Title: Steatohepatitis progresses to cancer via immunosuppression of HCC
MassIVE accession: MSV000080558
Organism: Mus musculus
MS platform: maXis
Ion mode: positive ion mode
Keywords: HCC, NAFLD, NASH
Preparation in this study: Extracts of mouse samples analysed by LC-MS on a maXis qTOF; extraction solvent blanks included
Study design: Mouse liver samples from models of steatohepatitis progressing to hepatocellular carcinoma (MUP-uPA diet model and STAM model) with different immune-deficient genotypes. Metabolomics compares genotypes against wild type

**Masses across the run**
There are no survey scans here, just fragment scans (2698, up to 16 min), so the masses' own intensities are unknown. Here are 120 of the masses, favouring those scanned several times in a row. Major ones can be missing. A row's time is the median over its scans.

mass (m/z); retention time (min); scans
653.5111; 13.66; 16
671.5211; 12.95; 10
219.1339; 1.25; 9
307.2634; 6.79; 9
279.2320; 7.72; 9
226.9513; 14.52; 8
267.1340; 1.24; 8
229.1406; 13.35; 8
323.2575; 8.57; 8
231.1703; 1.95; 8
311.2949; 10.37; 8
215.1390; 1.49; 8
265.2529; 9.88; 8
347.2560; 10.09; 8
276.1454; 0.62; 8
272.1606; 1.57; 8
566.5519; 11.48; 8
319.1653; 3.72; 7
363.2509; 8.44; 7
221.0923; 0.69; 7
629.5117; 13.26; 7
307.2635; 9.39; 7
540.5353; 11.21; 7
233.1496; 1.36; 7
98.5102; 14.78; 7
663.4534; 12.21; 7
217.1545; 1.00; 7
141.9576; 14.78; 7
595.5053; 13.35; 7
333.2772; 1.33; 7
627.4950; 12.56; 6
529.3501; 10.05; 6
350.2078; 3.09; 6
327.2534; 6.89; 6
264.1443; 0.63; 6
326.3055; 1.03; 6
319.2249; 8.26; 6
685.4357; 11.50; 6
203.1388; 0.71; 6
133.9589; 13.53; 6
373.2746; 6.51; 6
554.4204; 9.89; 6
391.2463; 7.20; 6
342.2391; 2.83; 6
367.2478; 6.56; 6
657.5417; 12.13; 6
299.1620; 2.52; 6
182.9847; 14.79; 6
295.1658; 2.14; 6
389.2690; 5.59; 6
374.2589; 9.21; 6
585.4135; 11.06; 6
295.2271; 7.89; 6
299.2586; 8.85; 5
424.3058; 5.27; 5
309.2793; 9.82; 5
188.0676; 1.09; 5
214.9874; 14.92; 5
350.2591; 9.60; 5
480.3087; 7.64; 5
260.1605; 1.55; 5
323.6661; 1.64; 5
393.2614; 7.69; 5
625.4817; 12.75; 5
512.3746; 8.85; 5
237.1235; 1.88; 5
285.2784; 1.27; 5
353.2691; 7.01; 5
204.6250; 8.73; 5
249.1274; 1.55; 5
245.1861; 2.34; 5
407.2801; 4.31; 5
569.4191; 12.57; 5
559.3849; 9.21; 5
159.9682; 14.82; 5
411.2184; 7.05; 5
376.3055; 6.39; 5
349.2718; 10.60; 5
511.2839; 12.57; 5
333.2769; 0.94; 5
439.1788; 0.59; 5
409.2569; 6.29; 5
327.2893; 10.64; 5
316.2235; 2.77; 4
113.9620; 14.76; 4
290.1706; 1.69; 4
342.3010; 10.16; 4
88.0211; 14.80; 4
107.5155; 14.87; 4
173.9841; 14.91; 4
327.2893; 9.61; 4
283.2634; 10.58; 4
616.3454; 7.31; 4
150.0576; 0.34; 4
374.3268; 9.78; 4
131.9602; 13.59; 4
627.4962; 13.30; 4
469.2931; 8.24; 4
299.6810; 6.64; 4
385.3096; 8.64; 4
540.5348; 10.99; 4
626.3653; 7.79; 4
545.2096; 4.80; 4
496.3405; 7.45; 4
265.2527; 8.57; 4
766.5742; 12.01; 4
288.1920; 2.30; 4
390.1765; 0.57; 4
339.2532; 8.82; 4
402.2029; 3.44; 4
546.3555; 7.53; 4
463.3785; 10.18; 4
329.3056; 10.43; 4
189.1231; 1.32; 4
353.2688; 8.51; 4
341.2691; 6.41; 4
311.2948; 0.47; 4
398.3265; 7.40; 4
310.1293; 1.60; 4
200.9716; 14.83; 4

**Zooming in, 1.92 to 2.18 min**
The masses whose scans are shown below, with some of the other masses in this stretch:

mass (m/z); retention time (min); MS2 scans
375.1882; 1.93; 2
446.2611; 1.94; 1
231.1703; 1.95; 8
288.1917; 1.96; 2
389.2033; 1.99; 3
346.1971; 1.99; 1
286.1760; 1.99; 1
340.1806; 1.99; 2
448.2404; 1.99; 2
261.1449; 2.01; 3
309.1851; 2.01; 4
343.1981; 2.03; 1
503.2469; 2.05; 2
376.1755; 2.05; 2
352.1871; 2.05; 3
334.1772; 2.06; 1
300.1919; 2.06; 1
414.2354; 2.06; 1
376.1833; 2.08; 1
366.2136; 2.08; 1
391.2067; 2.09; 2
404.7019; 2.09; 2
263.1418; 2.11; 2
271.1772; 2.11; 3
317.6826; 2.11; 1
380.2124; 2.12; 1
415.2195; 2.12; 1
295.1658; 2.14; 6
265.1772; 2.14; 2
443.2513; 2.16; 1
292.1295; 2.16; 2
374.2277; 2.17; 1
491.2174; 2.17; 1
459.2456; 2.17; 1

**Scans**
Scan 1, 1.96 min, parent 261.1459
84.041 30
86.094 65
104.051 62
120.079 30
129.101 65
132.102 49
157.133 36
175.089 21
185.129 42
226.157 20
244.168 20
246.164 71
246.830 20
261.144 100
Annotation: Ion formula C11H21N2O5+; adduct and structure open. A better scan would help confirm this.

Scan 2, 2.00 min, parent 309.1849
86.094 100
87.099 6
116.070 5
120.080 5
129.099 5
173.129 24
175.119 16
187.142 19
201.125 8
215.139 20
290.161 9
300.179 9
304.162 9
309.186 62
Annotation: Low-mass fragments fit 120.080 C8H10N+, 116.070 C5H10NO2+. Formula: undetermined. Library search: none.

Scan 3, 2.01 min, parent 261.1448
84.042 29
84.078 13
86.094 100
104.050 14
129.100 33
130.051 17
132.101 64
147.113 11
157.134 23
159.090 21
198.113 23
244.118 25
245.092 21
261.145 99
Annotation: Precursor loses NH3 to 244.118, C5H7NO3 to 132.101. Low-mass fragments fit 157.134 C8H17N2O+. Formula: undetermined. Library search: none.

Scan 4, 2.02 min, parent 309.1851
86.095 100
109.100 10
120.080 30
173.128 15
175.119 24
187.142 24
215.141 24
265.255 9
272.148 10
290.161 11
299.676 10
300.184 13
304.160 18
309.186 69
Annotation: Low-mass fragments fit 173.128 C8H17N2O2+, 109.100 C8H13+. Formula: undetermined. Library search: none.

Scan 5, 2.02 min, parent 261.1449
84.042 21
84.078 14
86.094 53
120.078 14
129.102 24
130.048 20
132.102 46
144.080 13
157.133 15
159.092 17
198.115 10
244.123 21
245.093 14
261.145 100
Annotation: Precursor loses C5H7NO3 to 132.102, C5H8O4 to 129.102. Low-mass fragments fit 157.133 C8H17N2O+, 132.102 C6H14NO2+, 129.102 C6H13N2O+. Formula: undetermined. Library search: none.

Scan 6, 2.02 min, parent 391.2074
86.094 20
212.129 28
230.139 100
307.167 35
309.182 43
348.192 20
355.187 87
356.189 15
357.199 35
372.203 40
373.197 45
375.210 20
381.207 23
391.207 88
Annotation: Ion formula C17H31N2O8+; adduct and structure open. A better scan would help confirm this.

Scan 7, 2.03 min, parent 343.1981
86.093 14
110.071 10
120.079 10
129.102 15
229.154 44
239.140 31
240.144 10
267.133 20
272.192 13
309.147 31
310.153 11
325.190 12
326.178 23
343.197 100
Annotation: Tentative composition C15H27N4O5+. A better scan would help confirm this.

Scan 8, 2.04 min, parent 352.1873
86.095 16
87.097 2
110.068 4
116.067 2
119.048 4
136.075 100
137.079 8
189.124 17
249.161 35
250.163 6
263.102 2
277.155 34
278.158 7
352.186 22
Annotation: Ion formula C17H26N3O5+; adduct and structure open. A better scan would help confirm this.

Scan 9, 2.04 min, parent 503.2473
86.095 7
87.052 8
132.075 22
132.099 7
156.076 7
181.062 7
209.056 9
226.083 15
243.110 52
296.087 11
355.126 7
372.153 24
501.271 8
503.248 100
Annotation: Low-mass fragments fit 156.076 C6H10N3O2+. Formula: undetermined. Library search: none.

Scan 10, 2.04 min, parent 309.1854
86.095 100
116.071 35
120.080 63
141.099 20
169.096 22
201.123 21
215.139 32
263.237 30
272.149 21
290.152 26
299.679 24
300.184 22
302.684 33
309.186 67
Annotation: Low-mass fragments fit 120.080 C8H10N+, 116.071 C5H10NO2+, 86.095 C5H12N+. Formula: undetermined. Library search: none.

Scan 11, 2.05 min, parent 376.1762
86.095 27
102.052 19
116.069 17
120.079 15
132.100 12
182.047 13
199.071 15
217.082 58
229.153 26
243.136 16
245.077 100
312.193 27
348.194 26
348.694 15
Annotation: Low-mass fragments fit 116.069 C5H10NO2+. Formula: undetermined. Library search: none.

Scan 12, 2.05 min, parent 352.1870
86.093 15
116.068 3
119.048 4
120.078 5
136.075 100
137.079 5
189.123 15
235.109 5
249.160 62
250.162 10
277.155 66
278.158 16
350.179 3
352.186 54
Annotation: [M+H]+ of C17H25N3O5; a weak lead is Tyr-Leu-Gly, CC(C)CC(NC(=O)C(N)Cc1ccc(O)cc1)C(=O)NCC(=O)O or something close to it. Estimated probability 0.52.
Ranked candidates for C17H25N3O5 [M+H]+: Tyr-Leu-Gly, CC(C)CC(NC(=O)C(N)Cc1ccc(O)cc1)C(=O)NCC(=O)O: 40%; Tyr-Ile-Gly, CCC(C)C(NC(=O)C(N)Cc1ccc(O)cc1)C(=O)NCC(=O)O: 11%; none of these: 49%
Fragment ions: 352.186 C17H26N3O5+ (precursor); 277.155 C15H21N2O3+ loss of C2H5NO2; 249.160 C14H21N2O2+; 189.123 C8H17N2O3+; 136.075 C8H10NO+

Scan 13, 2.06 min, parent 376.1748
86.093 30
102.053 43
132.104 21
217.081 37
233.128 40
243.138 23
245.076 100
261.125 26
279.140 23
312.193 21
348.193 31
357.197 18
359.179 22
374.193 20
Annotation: Tentative composition C20H26NO6+.

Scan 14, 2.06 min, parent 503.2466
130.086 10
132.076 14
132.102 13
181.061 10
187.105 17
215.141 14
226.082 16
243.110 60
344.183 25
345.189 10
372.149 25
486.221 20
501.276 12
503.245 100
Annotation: Low-mass fragments fit 132.102 C6H14NO2+, 130.086 C6H12NO2+. Formula: undetermined. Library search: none.

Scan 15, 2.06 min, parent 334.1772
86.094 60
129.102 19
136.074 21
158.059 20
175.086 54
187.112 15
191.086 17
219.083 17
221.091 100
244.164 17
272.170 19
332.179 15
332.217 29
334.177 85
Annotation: Likely formula C17H23N3O4 ([M+H]+, ion C17H24N3O4+). A better scan would help confirm this. Estimated probability 0.73.
Fragment ions: 334.177 C17H24N3O4+ (precursor); 221.091 C11H13N2O3+; 191.086 C15H11+; 187.112 C13H15O+; 175.086 C10H11N2O+; 158.059 C10H8NO+; 136.074 C8H10NO+; 129.102 C6H13N2O+

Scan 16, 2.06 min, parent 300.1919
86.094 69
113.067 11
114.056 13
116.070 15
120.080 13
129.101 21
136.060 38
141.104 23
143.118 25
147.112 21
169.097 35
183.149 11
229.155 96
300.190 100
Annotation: Likely formula C14H25N3O4 ([M+H]+, ion C14H26N3O4+).

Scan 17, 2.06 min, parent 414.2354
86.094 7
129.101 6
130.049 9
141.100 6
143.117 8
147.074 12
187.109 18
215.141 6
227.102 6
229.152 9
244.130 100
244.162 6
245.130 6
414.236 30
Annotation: Likely formula C18H31N5O6 ([M+H]+, ion C18H32N5O6+). A better scan would help confirm this. Estimated probability 0.80.
Fragment ions: 414.236 C18H32N5O6+ (precursor); 227.102 C10H15N2O4+; 187.109 C11H13N3+•; 143.117 C7H15N2O+; 130.049 C5H8NO3+

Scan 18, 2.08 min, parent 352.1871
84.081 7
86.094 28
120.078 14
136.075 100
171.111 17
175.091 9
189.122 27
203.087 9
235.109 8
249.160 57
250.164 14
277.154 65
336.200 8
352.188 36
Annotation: [M+H]+ of C17H25N3O5; a weak lead is Tyr-Leu-Gly, CC(C)CC(NC(=O)C(N)Cc1ccc(O)cc1)C(=O)NCC(=O)O or something close to it. Estimated probability 0.50.
Ranked candidates for C17H25N3O5 [M+H]+: Tyr-Leu-Gly, CC(C)CC(NC(=O)C(N)Cc1ccc(O)cc1)C(=O)NCC(=O)O: 14%; Tyr-Ile-Gly, CCC(C)C(NC(=O)C(N)Cc1ccc(O)cc1)C(=O)NCC(=O)O: 5%; none of these: 81%
Fragment ions: 352.188 C17H26N3O5+ (precursor); 277.154 C15H21N2O3+ loss of C2H5NO2; 249.160 C14H21N2O2+; 189.122 C8H17N2O3+; 136.075 C8H10NO+; 84.081 C5H10N+

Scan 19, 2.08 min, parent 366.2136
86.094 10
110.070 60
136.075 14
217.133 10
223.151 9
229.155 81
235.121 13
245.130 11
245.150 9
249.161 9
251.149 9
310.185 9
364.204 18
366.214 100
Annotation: Tentative composition C17H28N5O4+.

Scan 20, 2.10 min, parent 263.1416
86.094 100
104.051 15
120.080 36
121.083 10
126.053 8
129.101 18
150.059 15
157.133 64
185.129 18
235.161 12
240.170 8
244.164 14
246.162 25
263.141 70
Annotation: Tentative composition C11H23N2O3S+. A better scan would help confirm this.

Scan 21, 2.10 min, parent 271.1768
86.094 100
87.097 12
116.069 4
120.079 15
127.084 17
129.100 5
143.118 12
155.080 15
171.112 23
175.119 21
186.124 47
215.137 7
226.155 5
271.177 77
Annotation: Tentative composition C12H23N4O3+. This ion alone may not settle the call.

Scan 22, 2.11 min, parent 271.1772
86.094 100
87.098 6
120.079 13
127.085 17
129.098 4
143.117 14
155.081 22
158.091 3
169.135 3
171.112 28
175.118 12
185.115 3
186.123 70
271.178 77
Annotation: Low-mass fragments fit 171.112 C8H15N2O2+, 155.081 C7H11N2O2+. Formula: undetermined. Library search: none.

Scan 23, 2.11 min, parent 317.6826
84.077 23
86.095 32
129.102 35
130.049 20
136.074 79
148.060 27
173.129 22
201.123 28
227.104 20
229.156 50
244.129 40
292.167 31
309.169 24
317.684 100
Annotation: Formula: undetermined. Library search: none.

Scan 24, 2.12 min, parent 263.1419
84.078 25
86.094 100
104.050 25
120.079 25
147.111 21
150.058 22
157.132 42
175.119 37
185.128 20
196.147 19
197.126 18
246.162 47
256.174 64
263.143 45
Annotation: Tentative composition C11H23N2O3S+. A better scan would help confirm this. Some main peaks are unassigned, so the spectrum may be mixed.

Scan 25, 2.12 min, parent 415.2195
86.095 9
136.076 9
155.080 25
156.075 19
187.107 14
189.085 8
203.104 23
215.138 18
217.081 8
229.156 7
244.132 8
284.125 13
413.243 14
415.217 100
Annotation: Tentative composition C18H31N4O7+. A better scan would help confirm this. Estimated probability 0.67.
Fragment ions: 415.217 C18H31N4O7+ (precursor); 244.132 C15H18NO2+; 229.156 C14H19N3+•; 217.081 C8H13N2O5+; 215.138 C10H19N2O3+; 187.107 C8H15N2O3+; 156.075 C6H10N3O2+; 136.076 C8H10NO+; 86.095 C5H12N+

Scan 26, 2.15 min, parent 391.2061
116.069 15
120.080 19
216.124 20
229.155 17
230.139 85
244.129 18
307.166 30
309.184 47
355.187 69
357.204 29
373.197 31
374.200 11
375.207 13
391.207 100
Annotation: Tentative composition C17H31N2O8+. A better scan would help confirm this.

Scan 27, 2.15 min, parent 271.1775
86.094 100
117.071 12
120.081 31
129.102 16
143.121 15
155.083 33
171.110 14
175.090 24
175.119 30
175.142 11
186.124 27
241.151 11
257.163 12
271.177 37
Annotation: Low-mass fragments fit 129.102 C6H13N2O+, 120.081 C8H10N+. Formula: undetermined. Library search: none.

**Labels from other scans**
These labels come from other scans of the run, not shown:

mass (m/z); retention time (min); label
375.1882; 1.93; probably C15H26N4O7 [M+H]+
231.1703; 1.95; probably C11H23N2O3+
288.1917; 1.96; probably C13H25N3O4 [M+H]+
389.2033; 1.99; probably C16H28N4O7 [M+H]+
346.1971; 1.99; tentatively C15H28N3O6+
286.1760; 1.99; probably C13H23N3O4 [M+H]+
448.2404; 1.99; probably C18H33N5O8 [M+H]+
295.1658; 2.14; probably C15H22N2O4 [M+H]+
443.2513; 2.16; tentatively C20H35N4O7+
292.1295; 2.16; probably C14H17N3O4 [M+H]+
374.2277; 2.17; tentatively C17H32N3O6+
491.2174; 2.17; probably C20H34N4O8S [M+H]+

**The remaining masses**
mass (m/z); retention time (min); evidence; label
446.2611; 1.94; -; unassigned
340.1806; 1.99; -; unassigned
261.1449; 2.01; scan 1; probably C11H21N2O5+
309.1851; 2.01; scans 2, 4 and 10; unassigned
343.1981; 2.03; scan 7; tentatively C15H27N4O5+
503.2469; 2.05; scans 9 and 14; unassigned
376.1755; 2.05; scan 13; tentatively C20H26NO6+
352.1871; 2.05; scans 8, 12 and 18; tentatively Tyr-Leu-Gly or an isomer, C17H25N3O5 [M+H]+
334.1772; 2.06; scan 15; probably C17H23N3O4 [M+H]+
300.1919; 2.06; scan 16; probably C14H25N3O4 [M+H]+
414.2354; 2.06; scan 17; probably C18H31N5O6 [M+H]+
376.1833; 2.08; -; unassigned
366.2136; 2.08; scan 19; tentatively C17H28N5O4+
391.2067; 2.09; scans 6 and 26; probably C17H31N2O8+
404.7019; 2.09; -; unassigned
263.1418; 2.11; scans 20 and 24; tentatively C11H23N2O3S+
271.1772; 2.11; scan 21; tentatively C12H23N4O3+
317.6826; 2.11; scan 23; unassigned
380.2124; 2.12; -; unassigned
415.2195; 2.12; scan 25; tentatively C18H31N4O7+
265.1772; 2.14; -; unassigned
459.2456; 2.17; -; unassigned